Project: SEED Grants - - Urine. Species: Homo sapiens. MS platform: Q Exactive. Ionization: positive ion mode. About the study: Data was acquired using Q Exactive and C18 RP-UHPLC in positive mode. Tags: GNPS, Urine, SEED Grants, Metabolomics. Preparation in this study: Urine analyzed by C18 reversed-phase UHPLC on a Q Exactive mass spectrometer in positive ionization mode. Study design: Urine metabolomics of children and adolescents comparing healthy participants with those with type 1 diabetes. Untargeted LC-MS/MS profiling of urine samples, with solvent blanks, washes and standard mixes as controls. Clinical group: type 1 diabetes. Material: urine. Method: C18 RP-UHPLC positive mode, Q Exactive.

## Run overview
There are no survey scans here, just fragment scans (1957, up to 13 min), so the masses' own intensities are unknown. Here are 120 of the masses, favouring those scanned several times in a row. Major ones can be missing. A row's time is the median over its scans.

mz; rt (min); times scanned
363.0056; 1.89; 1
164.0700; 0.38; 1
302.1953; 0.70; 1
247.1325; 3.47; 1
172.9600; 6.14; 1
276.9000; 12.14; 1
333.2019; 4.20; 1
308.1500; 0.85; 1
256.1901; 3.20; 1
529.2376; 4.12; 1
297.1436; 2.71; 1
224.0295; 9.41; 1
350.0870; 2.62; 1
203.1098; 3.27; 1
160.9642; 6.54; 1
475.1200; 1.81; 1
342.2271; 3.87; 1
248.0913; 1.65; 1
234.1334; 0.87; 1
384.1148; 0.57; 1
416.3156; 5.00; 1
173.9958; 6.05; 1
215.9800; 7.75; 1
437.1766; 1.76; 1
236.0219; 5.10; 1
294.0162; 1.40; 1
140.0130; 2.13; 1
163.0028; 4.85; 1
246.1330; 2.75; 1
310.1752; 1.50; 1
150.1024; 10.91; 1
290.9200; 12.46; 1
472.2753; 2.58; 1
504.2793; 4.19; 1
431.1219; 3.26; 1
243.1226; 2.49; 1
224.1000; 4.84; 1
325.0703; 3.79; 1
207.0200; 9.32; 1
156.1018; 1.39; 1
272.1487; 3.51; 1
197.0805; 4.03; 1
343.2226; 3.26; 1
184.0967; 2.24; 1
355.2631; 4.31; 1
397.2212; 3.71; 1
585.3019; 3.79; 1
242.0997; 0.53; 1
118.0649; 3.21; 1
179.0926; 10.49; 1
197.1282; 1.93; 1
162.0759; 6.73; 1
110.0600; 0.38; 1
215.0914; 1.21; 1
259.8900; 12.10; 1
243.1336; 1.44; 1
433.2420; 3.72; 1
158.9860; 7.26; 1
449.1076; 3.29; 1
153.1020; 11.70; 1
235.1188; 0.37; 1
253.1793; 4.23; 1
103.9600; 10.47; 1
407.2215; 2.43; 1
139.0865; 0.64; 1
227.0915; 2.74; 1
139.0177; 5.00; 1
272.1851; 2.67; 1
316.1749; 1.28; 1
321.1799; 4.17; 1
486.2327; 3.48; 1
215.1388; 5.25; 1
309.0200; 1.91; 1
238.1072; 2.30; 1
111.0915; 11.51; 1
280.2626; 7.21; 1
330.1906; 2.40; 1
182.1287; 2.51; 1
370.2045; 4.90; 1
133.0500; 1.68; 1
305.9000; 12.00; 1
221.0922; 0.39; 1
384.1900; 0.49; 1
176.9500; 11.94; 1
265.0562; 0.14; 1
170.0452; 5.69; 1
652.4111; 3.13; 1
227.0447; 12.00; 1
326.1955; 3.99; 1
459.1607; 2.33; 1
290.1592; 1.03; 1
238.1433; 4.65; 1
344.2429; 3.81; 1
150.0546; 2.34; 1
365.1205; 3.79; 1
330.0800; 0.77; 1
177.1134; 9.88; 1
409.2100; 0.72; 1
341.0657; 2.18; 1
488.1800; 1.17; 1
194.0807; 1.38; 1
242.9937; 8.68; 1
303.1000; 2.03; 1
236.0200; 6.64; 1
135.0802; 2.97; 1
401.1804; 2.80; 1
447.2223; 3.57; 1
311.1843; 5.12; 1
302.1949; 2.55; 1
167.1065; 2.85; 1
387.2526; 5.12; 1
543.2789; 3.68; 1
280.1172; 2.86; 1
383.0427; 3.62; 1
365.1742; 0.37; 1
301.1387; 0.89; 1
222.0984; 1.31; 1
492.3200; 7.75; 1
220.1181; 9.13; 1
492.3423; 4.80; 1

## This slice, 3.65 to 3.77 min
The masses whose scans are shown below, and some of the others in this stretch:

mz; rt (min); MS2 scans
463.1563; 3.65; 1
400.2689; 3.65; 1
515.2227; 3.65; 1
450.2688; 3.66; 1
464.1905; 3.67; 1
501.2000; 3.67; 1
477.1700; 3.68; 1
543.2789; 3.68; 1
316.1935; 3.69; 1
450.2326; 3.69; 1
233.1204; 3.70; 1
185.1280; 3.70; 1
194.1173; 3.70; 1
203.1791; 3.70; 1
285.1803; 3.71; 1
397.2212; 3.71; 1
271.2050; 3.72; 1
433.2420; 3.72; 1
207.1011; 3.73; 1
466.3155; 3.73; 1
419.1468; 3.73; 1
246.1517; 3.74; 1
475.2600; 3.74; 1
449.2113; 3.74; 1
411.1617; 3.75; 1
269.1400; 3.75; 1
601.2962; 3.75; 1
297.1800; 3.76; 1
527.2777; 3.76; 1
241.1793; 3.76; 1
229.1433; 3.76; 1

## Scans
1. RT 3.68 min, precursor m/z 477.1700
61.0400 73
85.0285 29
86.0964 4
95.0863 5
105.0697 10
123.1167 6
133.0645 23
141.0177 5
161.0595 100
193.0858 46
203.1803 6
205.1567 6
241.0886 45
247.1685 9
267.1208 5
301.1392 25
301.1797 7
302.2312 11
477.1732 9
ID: C22H30NaO10+; most likely C22H30O10 as [M+Na]+. No structure assigned. A better scan would help confirm this.
Annotated peaks:
m/z 477.1732 precursor
m/z 301.1797 C19H25O3+ (C3H5NaO7 lost)
m/z 267.1208 C12H20NaO5+
m/z 247.1685 C16H23O2+
m/z 205.1567 C12H22NaO+
m/z 203.1803 C15H23+
m/z 193.0858 C11H13O3+
m/z 161.0595 C10H9O2+
m/z 141.0177 C6H5O4+
m/z 133.0645 C9H9O+
m/z 123.1167 C9H15+
m/z 105.0697 C8H9+
m/z 95.0863 C7H11+
m/z 85.0285 C4H5O2+

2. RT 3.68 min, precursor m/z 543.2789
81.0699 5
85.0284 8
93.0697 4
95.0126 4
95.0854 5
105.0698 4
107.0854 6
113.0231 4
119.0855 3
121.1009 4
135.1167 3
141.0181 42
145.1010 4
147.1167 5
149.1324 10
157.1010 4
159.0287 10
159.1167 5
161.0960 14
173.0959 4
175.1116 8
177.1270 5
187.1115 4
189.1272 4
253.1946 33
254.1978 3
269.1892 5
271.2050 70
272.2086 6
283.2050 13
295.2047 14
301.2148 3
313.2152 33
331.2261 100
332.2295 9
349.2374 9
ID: C27H43O11+; most likely C27H42O11 as [M+H]+. No structure assigned. Likely class: Steroids and steroid derivatives.
Annotated peaks:
m/z 349.2374 C21H33O4+ (C6H10O7 lost)
m/z 331.2261 C21H31O3+
m/z 313.2152 C21H29O2+
m/z 295.2047 C21H27O+
m/z 283.2050 C20H27O+
m/z 271.2050 C19H27O+
m/z 269.1892 C19H25O+
m/z 253.1946 C19H25+
m/z 187.1115 C13H15O+
m/z 177.1270 C12H17O+
m/z 175.1116 C12H15O+
m/z 161.0960 C11H13O+
m/z 159.1167 C12H15+
m/z 159.0287 C6H7O5+
m/z 157.1010 C12H13+
m/z 149.1324 C11H17+
m/z 147.1167 C11H15+
m/z 141.0181 C6H5O4+
m/z 121.1009 C9H13+
m/z 113.0231 C5H5O3+
m/z 107.0854 C8H11+
m/z 95.0854 C7H11+
m/z 93.0697 C7H9+
m/z 85.0284 C4H5O2+
m/z 81.0699 C6H9+
Candidates for C27H42O11 [M+H]+, with the chance of each:
CC12CCC(OC3OC(C(=O)O)C(O)C(O)C3O)CC1CCC1C2C(=O)CC2(C)C1CCC2(O)C(O)CO 23%
Cortolone-3-glucuronide, CC12CC(OC3OC(C(=O)O)C(O)C(O)C3O)CCC1CCC1C2C(=O)CC2(C)C1CCC2(O)C(O)CO 13%
CC12CCC(O)CC1CCC1C2C(O)CC2(C)C1CCC2(O)C(=O)COC1OC(C(=O)O)C(O)C(O)C1O 5%
not listed 59%

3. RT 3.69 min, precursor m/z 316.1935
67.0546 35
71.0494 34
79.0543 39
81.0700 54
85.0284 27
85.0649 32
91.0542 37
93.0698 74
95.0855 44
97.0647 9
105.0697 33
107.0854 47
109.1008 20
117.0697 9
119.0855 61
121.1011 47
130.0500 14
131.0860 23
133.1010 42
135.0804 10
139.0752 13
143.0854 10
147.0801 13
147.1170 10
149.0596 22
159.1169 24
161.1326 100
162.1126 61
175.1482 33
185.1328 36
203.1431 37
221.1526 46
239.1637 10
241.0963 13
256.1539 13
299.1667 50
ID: Ion formula probably C16H30NO3S+.
Annotated peaks:
m/z 299.1667 C16H27O3S+ (NH3 lost)
m/z 239.1637 C14H23O3+ (C2H7NS lost)
m/z 221.1526 C14H21O2+
m/z 203.1431 C14H19O+
m/z 185.1328 C14H17+
m/z 175.1482 C13H19+
m/z 162.1126 C7H16NO3+ (C9H14S lost)
m/z 161.1326 C12H17+
m/z 159.1169 C12H15+
m/z 149.0596 C9H9O2+
m/z 147.1170 C11H15+
m/z 147.0801 C10H11O+
m/z 143.0854 C11H11+
m/z 139.0752 C8H11O2+ (C8H19NOS lost)
m/z 135.0804 C9H11O+
m/z 133.1010 C10H13+
m/z 131.0860 C10H11+
m/z 121.1011 C9H13+ (C7H17NO3S lost)
m/z 119.0855 C9H11+
m/z 117.0697 C9H9+
m/z 109.1008 C8H13+
m/z 107.0854 C8H11+
m/z 105.0697 C8H9+
m/z 97.0647 C6H9O+
m/z 95.0855 C7H11+
m/z 93.0698 C7H9+
m/z 91.0542 C7H7+
m/z 85.0649 C5H9O+
m/z 85.0284 C4H5O2+
m/z 81.0700 C6H9+
m/z 79.0543 C6H7+
m/z 71.0494 C4H7O+
m/z 67.0546 C5H7+

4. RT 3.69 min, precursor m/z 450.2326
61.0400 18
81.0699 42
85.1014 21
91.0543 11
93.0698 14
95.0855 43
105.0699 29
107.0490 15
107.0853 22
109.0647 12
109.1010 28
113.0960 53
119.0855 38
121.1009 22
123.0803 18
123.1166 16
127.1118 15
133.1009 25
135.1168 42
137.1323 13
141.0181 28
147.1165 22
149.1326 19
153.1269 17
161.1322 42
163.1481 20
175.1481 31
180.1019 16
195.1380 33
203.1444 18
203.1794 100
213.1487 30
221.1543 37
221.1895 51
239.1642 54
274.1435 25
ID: C20H36NO10+; most likely C20H32O10 as [M+NH4]+. No structure assigned. A better scan would help confirm this.
Annotated peaks:
m/z 239.1642 C14H23O3+
m/z 221.1895 C15H25O+
m/z 221.1543 C14H21O2+
m/z 213.1487 C12H21O3+
m/z 203.1794 C15H23+
m/z 195.1380 C12H19O2+
m/z 180.1019 C10H14NO2+
m/z 175.1481 C13H19+
m/z 163.1481 C12H19+
m/z 161.1322 C12H17+
m/z 153.1269 C10H17O+
m/z 149.1326 C11H17+
m/z 147.1165 C11H15+
m/z 141.0181 C6H5O4+
m/z 137.1323 C10H17+
m/z 135.1168 C10H15+
m/z 133.1009 C10H13+
m/z 127.1118 C8H15O+
m/z 123.1166 C9H15+
m/z 123.0803 C8H11O+
m/z 121.1009 C9H13+
m/z 119.0855 C9H11+
m/z 113.0960 C7H13O+
m/z 109.1010 C8H13+
m/z 109.0647 C7H9O+
m/z 107.0853 C8H11+
m/z 107.0490 C7H7O+
m/z 105.0699 C8H9+
m/z 95.0855 C7H11+
m/z 93.0698 C7H9+
m/z 91.0543 C7H7+
m/z 85.1014 C6H13+
m/z 81.0699 C6H9+

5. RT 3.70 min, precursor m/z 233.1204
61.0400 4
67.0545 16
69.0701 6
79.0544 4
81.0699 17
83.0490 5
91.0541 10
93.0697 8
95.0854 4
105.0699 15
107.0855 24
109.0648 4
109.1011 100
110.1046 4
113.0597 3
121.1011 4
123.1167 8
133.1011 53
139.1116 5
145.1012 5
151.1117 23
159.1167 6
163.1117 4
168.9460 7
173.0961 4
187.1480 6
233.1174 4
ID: Ion formula probably C11H21O3S+. This spectrum alone may not be enough to confirm it.
Annotated peaks:
m/z 163.1117 C11H15O+
m/z 151.1117 C10H15O+
m/z 145.1012 C11H13+
m/z 139.1116 C9H15O+ (C2H6O2S lost)
m/z 133.1011 C10H13+
m/z 123.1167 C9H15+ (C2H6O3S lost)
m/z 109.1011 C8H13+ (C3H8O3S lost)
m/z 107.0855 C8H11+
m/z 105.0699 C8H9+
m/z 95.0854 C7H11+ (C4H10O3S lost)
m/z 93.0697 C7H9+
m/z 91.0541 C7H7+
m/z 83.0490 C5H7O+ (C6H14O2S lost)
m/z 81.0699 C6H9+ (C5H12O3S lost)
m/z 79.0544 C6H7+
m/z 69.0701 C5H9+ (C6H12O3S lost)
m/z 67.0545 C5H7+ (C6H14O3S lost)

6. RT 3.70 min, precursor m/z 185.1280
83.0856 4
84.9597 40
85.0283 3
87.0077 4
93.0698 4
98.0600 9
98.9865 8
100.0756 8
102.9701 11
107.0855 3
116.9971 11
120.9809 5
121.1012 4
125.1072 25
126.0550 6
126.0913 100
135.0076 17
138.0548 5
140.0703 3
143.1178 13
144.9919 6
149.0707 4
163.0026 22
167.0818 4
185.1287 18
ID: C9H17N2O2+; most likely C9H16N2O2 as [M+H]+. No structure assigned.
Annotated peaks:
m/z 185.1287 precursor
m/z 143.1178 C7H15N2O+ (C2H2O lost)
m/z 126.0913 C7H12NO+ (C2H5NO lost)
m/z 126.0550 C6H8NO2+ (C3H9N lost)
m/z 125.1072 C7H13N2+ (C2H4O2 lost)
m/z 100.0756 C5H10NO+ (C4H7NO lost)
m/z 98.0600 C5H8NO+ (C4H9NO lost)
Candidates for C9H16N2O2 [M+H]+, with the chance of each:
N-[3-(2-oxopyrrolidin-1-yl)propyl]acetamide, CC(=O)NCCCN1CCCC1=O 46%
not listed 54%

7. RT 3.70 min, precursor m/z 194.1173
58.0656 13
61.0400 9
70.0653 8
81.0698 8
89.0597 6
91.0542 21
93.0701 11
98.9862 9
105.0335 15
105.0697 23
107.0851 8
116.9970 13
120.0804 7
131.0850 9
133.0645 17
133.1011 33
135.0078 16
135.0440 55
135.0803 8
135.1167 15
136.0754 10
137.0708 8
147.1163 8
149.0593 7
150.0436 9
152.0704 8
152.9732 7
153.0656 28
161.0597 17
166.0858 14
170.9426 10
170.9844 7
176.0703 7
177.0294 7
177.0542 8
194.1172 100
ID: C11H16NO2+; most likely C11H15NO2 as [M+H]+. No structure assigned.
Annotated peaks:
m/z 194.1172 precursor
m/z 166.0858 C9H12NO2+ (C2H4 lost)
m/z 152.0704 C8H10NO2+ (C3H6 lost)
m/z 149.0593 C9H9O2+ (C2H7N lost)
m/z 136.0754 C8H10NO+ (C3H6O lost)
m/z 135.1167 C10H15+ (CHNO2 lost)
m/z 135.0803 C9H11O+ (C2H5NO lost)
m/z 135.0440 C8H7O2+ (C3H9N lost)
m/z 133.1011 C10H13+ (CH3NO2 lost)
m/z 133.0645 C9H9O+ (C2H7NO lost)
m/z 131.0850 C10H11+ (CH5NO2 lost)
m/z 120.0804 C8H10N+ (C3H6O2 lost)
m/z 107.0851 C8H11+ (C3H5NO2 lost)
m/z 105.0697 C8H9+ (C3H7NO2 lost)
m/z 105.0335 C7H5O+ (C4H11NO lost)
m/z 93.0701 C7H9+ (C4H7NO2 lost)
m/z 91.0542 C7H7+ (C4H9NO2 lost)
m/z 81.0698 C6H9+ (C5H7NO2 lost)
m/z 70.0653 C4H8N+ (C7H8O2 lost)
m/z 58.0656 C3H8N+ (C8H8O2 lost)
Candidates for C11H15NO2 [M+H]+, with the chance of each:
3,4-Methylenedioxy-N-methylamphetamine (MDMA), CNC(C)Cc1ccc2c(c1)OCO2 18%
1,3-Benzodioxolylbutanamine, CCC(N)Cc1ccc2c(c1)OCO2 7%
2-oxa-4-azatetracyclo[6.3.1.16,10.01,5]tridecan-3-one, O=C1NC2C3CC4CC(C3)CC2(C4)O1 5%
not listed 70%

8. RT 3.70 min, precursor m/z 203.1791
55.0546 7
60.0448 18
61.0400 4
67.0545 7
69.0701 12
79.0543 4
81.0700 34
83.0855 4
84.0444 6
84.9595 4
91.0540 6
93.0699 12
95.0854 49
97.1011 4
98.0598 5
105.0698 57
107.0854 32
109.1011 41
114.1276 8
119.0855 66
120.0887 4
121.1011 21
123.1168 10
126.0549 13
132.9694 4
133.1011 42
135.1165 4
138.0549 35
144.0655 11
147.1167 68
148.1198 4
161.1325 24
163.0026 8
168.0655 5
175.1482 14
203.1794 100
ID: The ion is C15H23+.
Annotated peaks:
m/z 203.1794 precursor
m/z 175.1482 C13H19+ (C2H4 lost)
m/z 161.1325 C12H17+ (C3H6 lost)
m/z 147.1167 C11H15+ (C4H8 lost)
m/z 135.1165 C10H15+ (C5H8 lost)
m/z 133.1011 C10H13+ (C5H10 lost)
m/z 123.1168 C9H15+ (C6H8 lost)
m/z 121.1011 C9H13+ (C6H10 lost)
m/z 119.0855 C9H11+ (C6H12 lost)
m/z 109.1011 C8H13+ (C7H10 lost)
m/z 107.0854 C8H11+ (C7H12 lost)
m/z 105.0698 C8H9+ (C7H14 lost)
m/z 97.1011 C7H13+ (C8H10 lost)
m/z 95.0854 C7H11+ (C8H12 lost)
m/z 93.0699 C7H9+ (C8H14 lost)
m/z 91.0540 C7H7+ (C8H16 lost)
m/z 83.0855 C6H11+ (C9H12 lost)
m/z 81.0700 C6H9+ (C9H14 lost)
m/z 79.0543 C6H7+ (C9H16 lost)
m/z 69.0701 C5H9+ (C10H14 lost)
m/z 67.0545 C5H7+ (C10H16 lost)
m/z 55.0546 C4H7+ (C11H16 lost)

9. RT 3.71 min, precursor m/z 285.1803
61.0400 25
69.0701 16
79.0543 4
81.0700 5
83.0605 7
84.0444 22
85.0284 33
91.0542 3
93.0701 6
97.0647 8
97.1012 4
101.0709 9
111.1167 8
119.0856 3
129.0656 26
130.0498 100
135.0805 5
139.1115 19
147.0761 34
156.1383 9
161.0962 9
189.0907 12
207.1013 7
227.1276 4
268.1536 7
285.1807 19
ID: The ion is C14H25N2O4+. Likely class: Carboxylic acids and derivatives.
Annotated peaks:
m/z 285.1807 precursor
m/z 268.1536 C14H22NO4+ (NH3 lost)
m/z 227.1276 C12H19O4+ (C2H6N2 lost)
m/z 207.1013 C12H15O3+
m/z 189.0907 C12H13O2+
m/z 161.0962 C11H13O+
m/z 156.1383 C9H18NO+ (C5H7NO3 lost)
m/z 147.0761 C5H11N2O3+ (C9H14O lost)
m/z 139.1115 C9H15O+ (C5H10N2O3 lost)
m/z 135.0805 C9H11O+ (C5H14N2O3 lost)
m/z 130.0498 C5H8NO3+ (C9H17NO lost)
m/z 129.0656 C5H9N2O2+ (C9H16O2 lost)
m/z 111.1167 C8H15+ (C6H10N2O4 lost)
m/z 101.0709 C4H9N2O+ (C10H16O3 lost)
m/z 97.1012 C7H13+ (C7H12N2O4 lost)
m/z 97.0647 C6H9O+ (C8H16N2O3 lost)
m/z 93.0701 C7H9+ (C7H16N2O4 lost)
m/z 85.0284 C4H5O2+
m/z 84.0444 C4H6NO+
m/z 83.0605 C4H7N2+
m/z 81.0700 C6H9+
m/z 79.0543 C6H7+
m/z 69.0701 C5H9+

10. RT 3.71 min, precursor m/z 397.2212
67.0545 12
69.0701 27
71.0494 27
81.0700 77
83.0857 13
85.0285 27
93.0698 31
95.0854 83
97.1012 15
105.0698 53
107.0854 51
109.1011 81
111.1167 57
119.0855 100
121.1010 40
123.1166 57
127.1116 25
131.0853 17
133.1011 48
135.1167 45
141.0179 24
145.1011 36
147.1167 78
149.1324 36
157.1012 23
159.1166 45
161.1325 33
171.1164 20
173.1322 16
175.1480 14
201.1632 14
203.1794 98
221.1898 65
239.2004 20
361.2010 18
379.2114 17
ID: The ion is C21H33O7+.
Annotated peaks:
m/z 379.2114 C21H31O6+ (H2O lost)
m/z 361.2010 C21H29O5+ (2 H2O lost)
m/z 239.2004 C15H27O2+ (C6H6O5 lost)
m/z 221.1898 C15H25O+ (C6H8O6 lost)
m/z 203.1794 C15H23+ (C6H10O7 lost)
m/z 201.1632 C15H21+ (C6H12O7 lost)
m/z 175.1480 C13H19+
m/z 173.1322 C13H17+
m/z 171.1164 C13H15+
m/z 161.1325 C12H17+
m/z 159.1166 C12H15+
m/z 157.1012 C12H13+
m/z 149.1324 C11H17+
m/z 147.1167 C11H15+
m/z 145.1011 C11H13+
m/z 141.0179 C6H5O4+
m/z 135.1167 C10H15+
m/z 133.1011 C10H13+
m/z 131.0853 C10H11+
m/z 127.1116 C8H15O+
m/z 123.1166 C9H15+
m/z 121.1010 C9H13+
m/z 119.0855 C9H11+
m/z 111.1167 C8H15+
m/z 109.1011 C8H13+
m/z 107.0854 C8H11+
m/z 105.0698 C8H9+
m/z 97.1012 C7H13+
m/z 95.0854 C7H11+
m/z 93.0698 C7H9+
m/z 85.0285 C4H5O2+
m/z 83.0857 C6H11+
m/z 81.0700 C6H9+
m/z 71.0494 C4H7O+
m/z 69.0701 C5H9+
m/z 67.0545 C5H7+

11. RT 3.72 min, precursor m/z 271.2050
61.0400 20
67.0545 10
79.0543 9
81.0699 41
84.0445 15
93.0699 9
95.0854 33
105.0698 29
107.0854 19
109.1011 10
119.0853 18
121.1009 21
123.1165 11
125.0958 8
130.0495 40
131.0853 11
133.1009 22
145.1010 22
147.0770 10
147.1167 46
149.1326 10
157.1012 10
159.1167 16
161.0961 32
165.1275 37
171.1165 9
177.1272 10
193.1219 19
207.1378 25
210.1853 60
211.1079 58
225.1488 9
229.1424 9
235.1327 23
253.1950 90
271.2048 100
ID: The ion is C19H27O+.
Annotated peaks:
m/z 271.2048 precursor
m/z 253.1950 C19H25+ (H2O lost)
m/z 177.1272 C12H17O+ (C7H10 lost)
m/z 171.1165 C13H15+ (C6H12O lost)
m/z 165.1275 C11H17O+ (C8H10 lost)
m/z 161.0961 C11H13O+ (C8H14 lost)
m/z 159.1167 C12H15+ (C7H12O lost)
m/z 157.1012 C12H13+ (C7H14O lost)
m/z 149.1326 C11H17+ (C8H10O lost)
m/z 147.1167 C11H15+ (C8H12O lost)
m/z 145.1010 C11H13+ (C8H14O lost)
m/z 133.1009 C10H13+ (C9H14O lost)
m/z 131.0853 C10H11+ (C9H16O lost)
m/z 125.0958 C8H13O+ (C11H14 lost)
m/z 123.1165 C9H15+ (C10H12O lost)
m/z 121.1009 C9H13+ (C10H14O lost)
m/z 119.0853 C9H11+ (C10H16O lost)
m/z 109.1011 C8H13+ (C11H14O lost)
m/z 107.0854 C8H11+ (C11H16O lost)
m/z 105.0698 C8H9+ (C11H18O lost)
m/z 95.0854 C7H11+ (C12H16O lost)
m/z 93.0699 C7H9+ (C12H18O lost)
m/z 81.0699 C6H9+ (C13H18O lost)
m/z 79.0543 C6H7+ (C13H20O lost)
m/z 67.0545 C5H7+
Candidates for C19H26O [M+H]+, with the chance of each:
CC12CCCC1C1CC=C3C=CCCC3(C)C1C(=O)C2 4%
CC12C=CCC1C1CC=C3CC(=O)CCC3(C)C1CC2 4%
Androsta-3,5-dien-17-one, CC12CCC3C(CC=C4C=CCCC43C)C1CCC2=O 4%
not listed 88%

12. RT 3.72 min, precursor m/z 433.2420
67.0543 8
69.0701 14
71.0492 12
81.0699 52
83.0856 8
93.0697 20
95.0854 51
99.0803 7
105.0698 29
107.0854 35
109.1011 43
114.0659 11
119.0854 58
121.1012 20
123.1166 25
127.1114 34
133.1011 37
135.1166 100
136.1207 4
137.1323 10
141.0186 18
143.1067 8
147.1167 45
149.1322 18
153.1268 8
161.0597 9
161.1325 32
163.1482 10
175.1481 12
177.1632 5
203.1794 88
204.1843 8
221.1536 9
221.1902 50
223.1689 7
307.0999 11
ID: C21H37O9+; most likely C21H36O9 as [M+H]+. No structure assigned.
Annotated peaks:
m/z 223.1689 C14H23O2+
m/z 221.1902 C15H25O+
m/z 221.1536 C14H21O2+
m/z 203.1794 C15H23+
m/z 177.1632 C13H21+
m/z 175.1481 C13H19+
m/z 163.1482 C12H19+
m/z 161.1325 C12H17+
m/z 161.0597 C10H9O2+
m/z 153.1268 C10H17O+
m/z 149.1322 C11H17+
m/z 147.1167 C11H15+
m/z 143.1067 C8H15O2+
m/z 141.0186 C6H5O4+
m/z 137.1323 C10H17+
m/z 135.1166 C10H15+
m/z 133.1011 C10H13+
m/z 127.1114 C8H15O+
m/z 123.1166 C9H15+
m/z 121.1012 C9H13+
m/z 119.0854 C9H11+
m/z 109.1011 C8H13+
m/z 107.0854 C8H11+
m/z 105.0698 C8H9+
m/z 99.0803 C6H11O+
m/z 95.0854 C7H11+
m/z 93.0697 C7H9+
m/z 83.0856 C6H11+
m/z 81.0699 C6H9+
m/z 71.0492 C4H7O+
m/z 69.0701 C5H9+
m/z 67.0543 C5H7+

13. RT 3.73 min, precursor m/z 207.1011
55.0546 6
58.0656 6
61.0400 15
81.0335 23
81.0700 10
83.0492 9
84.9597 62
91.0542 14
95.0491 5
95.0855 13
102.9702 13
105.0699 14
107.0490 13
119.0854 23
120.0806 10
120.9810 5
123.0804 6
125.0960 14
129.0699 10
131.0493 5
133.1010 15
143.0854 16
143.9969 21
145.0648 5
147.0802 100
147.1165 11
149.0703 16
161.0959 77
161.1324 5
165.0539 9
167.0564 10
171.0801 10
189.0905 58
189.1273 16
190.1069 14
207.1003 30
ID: The ion is C12H15O3+.
Annotated peaks:
m/z 207.1003 precursor
m/z 189.0905 C12H13O2+ (H2O lost)
m/z 171.0801 C12H11O+ (2 H2O lost)
m/z 165.0539 C9H9O3+ (C3H6 lost)
m/z 161.0959 C11H13O+ (CH2O2 lost)
m/z 147.0802 C10H11O+ (C2H4O2 lost)
m/z 145.0648 C10H9O+ (C2H6O2 lost)
m/z 143.0854 C11H11+ (CH2O2 + H2O lost)
m/z 133.1010 C10H13+ (C2H2O3 lost)
m/z 131.0493 C9H7O+ (C3H8O2 lost)
m/z 129.0699 C10H9+ (C2H6O3 lost)
m/z 125.0960 C8H13O+ (C4H2O2 lost)
m/z 123.0804 C8H11O+ (C4H4O2 lost)
m/z 119.0854 C9H11+ (C3H4O3 lost)
m/z 107.0490 C7H7O+ (C5H8O2 lost)
m/z 105.0699 C8H9+ (C4H6O3 lost)
m/z 95.0855 C7H11+ (C5H4O3 lost)
m/z 95.0491 C6H7O+ (C6H8O2 lost)
m/z 91.0542 C7H7+ (C5H8O3 lost)
m/z 83.0492 C5H7O+ (C7H8O2 lost)
m/z 81.0700 C6H9+ (C6H6O3 lost)
m/z 81.0335 C5H5O+ (C7H10O2 lost)
m/z 55.0546 C4H7+ (C8H8O3 lost)

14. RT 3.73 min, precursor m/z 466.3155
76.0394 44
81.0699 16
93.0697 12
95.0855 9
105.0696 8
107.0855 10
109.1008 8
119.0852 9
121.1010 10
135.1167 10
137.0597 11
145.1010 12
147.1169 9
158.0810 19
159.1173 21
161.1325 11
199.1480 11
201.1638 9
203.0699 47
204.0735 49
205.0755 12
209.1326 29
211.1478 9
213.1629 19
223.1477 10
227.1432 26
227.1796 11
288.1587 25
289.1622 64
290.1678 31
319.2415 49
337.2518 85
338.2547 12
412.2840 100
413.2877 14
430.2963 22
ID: Likely glycocholic acid, CC(CCC(=O)NCC(=O)O)C1CCC2C3C(O)CC4CC(O)CCC4(C)C3CC(O)C12C or a close isomer (C26H43NO6, [M+H]+).
Annotated peaks:
m/z 430.2963 C26H40NO4+ (2 H2O lost)
m/z 412.2840 C26H38NO3+ (3 H2O lost)
m/z 337.2518 C24H33O+
m/z 319.2415 C24H31+
m/z 227.1796 C17H23+
m/z 227.1432 C16H19O+
m/z 223.1477 C17H19+
m/z 213.1629 C16H21+
m/z 211.1478 C16H19+
m/z 209.1326 C16H17+
m/z 203.0699 C12H11O3+
m/z 201.1638 C15H21+
m/z 199.1480 C15H19+
m/z 161.1325 C12H17+
m/z 159.1173 C12H15+
m/z 158.0810 C7H12NO3+
m/z 147.1169 C11H15+
m/z 145.1010 C11H13+
m/z 137.0597 C8H9O2+
m/z 135.1167 C10H15+
m/z 121.1010 C9H13+
m/z 119.0852 C9H11+
m/z 109.1008 C8H13+
m/z 107.0855 C8H11+
m/z 105.0696 C8H9+
m/z 95.0855 C7H11+
m/z 93.0697 C7H9+
m/z 81.0699 C6H9+
m/z 76.0394 C2H6NO2+
Candidates for C26H43NO6 [M+H]+, with the chance of each:
glycocholic acid, CC(CCC(=O)NCC(=O)O)C1CCC2C3C(O)CC4CC(O)CCC4(C)C3CC(O)C12C 46%
CC(CCC(=O)NCC(=O)O)C1CCC2C3(O)CCC4CC(O)CCC4(C)C3CC(O)C12C 9%
glycohyocholic acid, CC(CCC(=O)NCC(=O)O)C1CCC2C3C(O)C(O)C4CC(O)CCC4(C)C3CCC12C 5%
not listed 40%

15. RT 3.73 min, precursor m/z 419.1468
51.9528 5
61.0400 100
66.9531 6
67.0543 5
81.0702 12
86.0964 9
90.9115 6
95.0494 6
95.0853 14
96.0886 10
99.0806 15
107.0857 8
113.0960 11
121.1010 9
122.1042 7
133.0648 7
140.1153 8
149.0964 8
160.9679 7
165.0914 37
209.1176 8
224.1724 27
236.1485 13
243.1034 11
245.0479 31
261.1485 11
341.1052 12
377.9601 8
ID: Low-mass fragments fit 165.0914 C10H13O2+, 149.0964 C10H13O+, 121.1010 C9H13+, 113.0960 C7H13O+, 107.0857 C8H11+, 99.0806 C6H11O+, 95.0853 C7H11+, 95.0494 C6H7O+, 86.0964 C5H12N+, 81.0702 C6H9+, 67.0543 C5H7+. Formula: undetermined. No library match.

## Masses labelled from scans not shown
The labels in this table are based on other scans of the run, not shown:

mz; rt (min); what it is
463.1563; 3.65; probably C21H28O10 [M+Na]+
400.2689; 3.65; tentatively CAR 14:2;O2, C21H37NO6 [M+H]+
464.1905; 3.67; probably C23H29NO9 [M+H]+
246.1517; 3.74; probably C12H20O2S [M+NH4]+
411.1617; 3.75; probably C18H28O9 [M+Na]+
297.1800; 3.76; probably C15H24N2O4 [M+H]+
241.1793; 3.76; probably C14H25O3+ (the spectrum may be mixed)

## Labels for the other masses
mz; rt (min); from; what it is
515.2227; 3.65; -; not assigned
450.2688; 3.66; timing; probably [M+NH4]+ of the molecule that gives 433.2420 (C21H36O9)
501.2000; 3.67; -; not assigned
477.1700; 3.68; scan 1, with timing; probably C22H30O10 [M+Na]+, though it may just be [M+2Na-H]+ of the molecule that gives 450.2326 (C20H32O10)
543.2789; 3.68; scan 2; probably C27H42O11 [M+H]+
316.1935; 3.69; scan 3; tentatively C16H30NO3S+
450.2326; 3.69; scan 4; probably C20H32O10 [M+NH4]+
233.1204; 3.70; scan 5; tentatively C11H21O3S+
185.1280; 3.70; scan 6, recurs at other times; probably C9H16N2O2 [M+H]+ (perhaps background, or a peak's tail)
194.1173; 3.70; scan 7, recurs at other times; probably C11H15NO2 [M+H]+ (perhaps background, or a peak's tail)
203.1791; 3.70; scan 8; C15H23+
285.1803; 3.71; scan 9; C14H25N2O4+
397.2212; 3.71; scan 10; C21H33O7+
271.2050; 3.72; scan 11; C19H27O+
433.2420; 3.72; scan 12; probably C21H36O9 [M+H]+
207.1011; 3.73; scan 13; C12H15O3+
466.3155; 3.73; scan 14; likely glycocholic acid or an isomer, C26H43NO6 [M+H]+
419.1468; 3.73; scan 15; not assigned
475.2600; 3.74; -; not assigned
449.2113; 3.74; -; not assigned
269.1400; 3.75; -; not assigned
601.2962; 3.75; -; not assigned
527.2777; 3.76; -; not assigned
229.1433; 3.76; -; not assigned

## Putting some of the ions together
- At 3.72 min, 2 masses probably come from one molecule, C21H36O9: 433.2420 [M+H]+ and 450.2688 [M+NH4]+.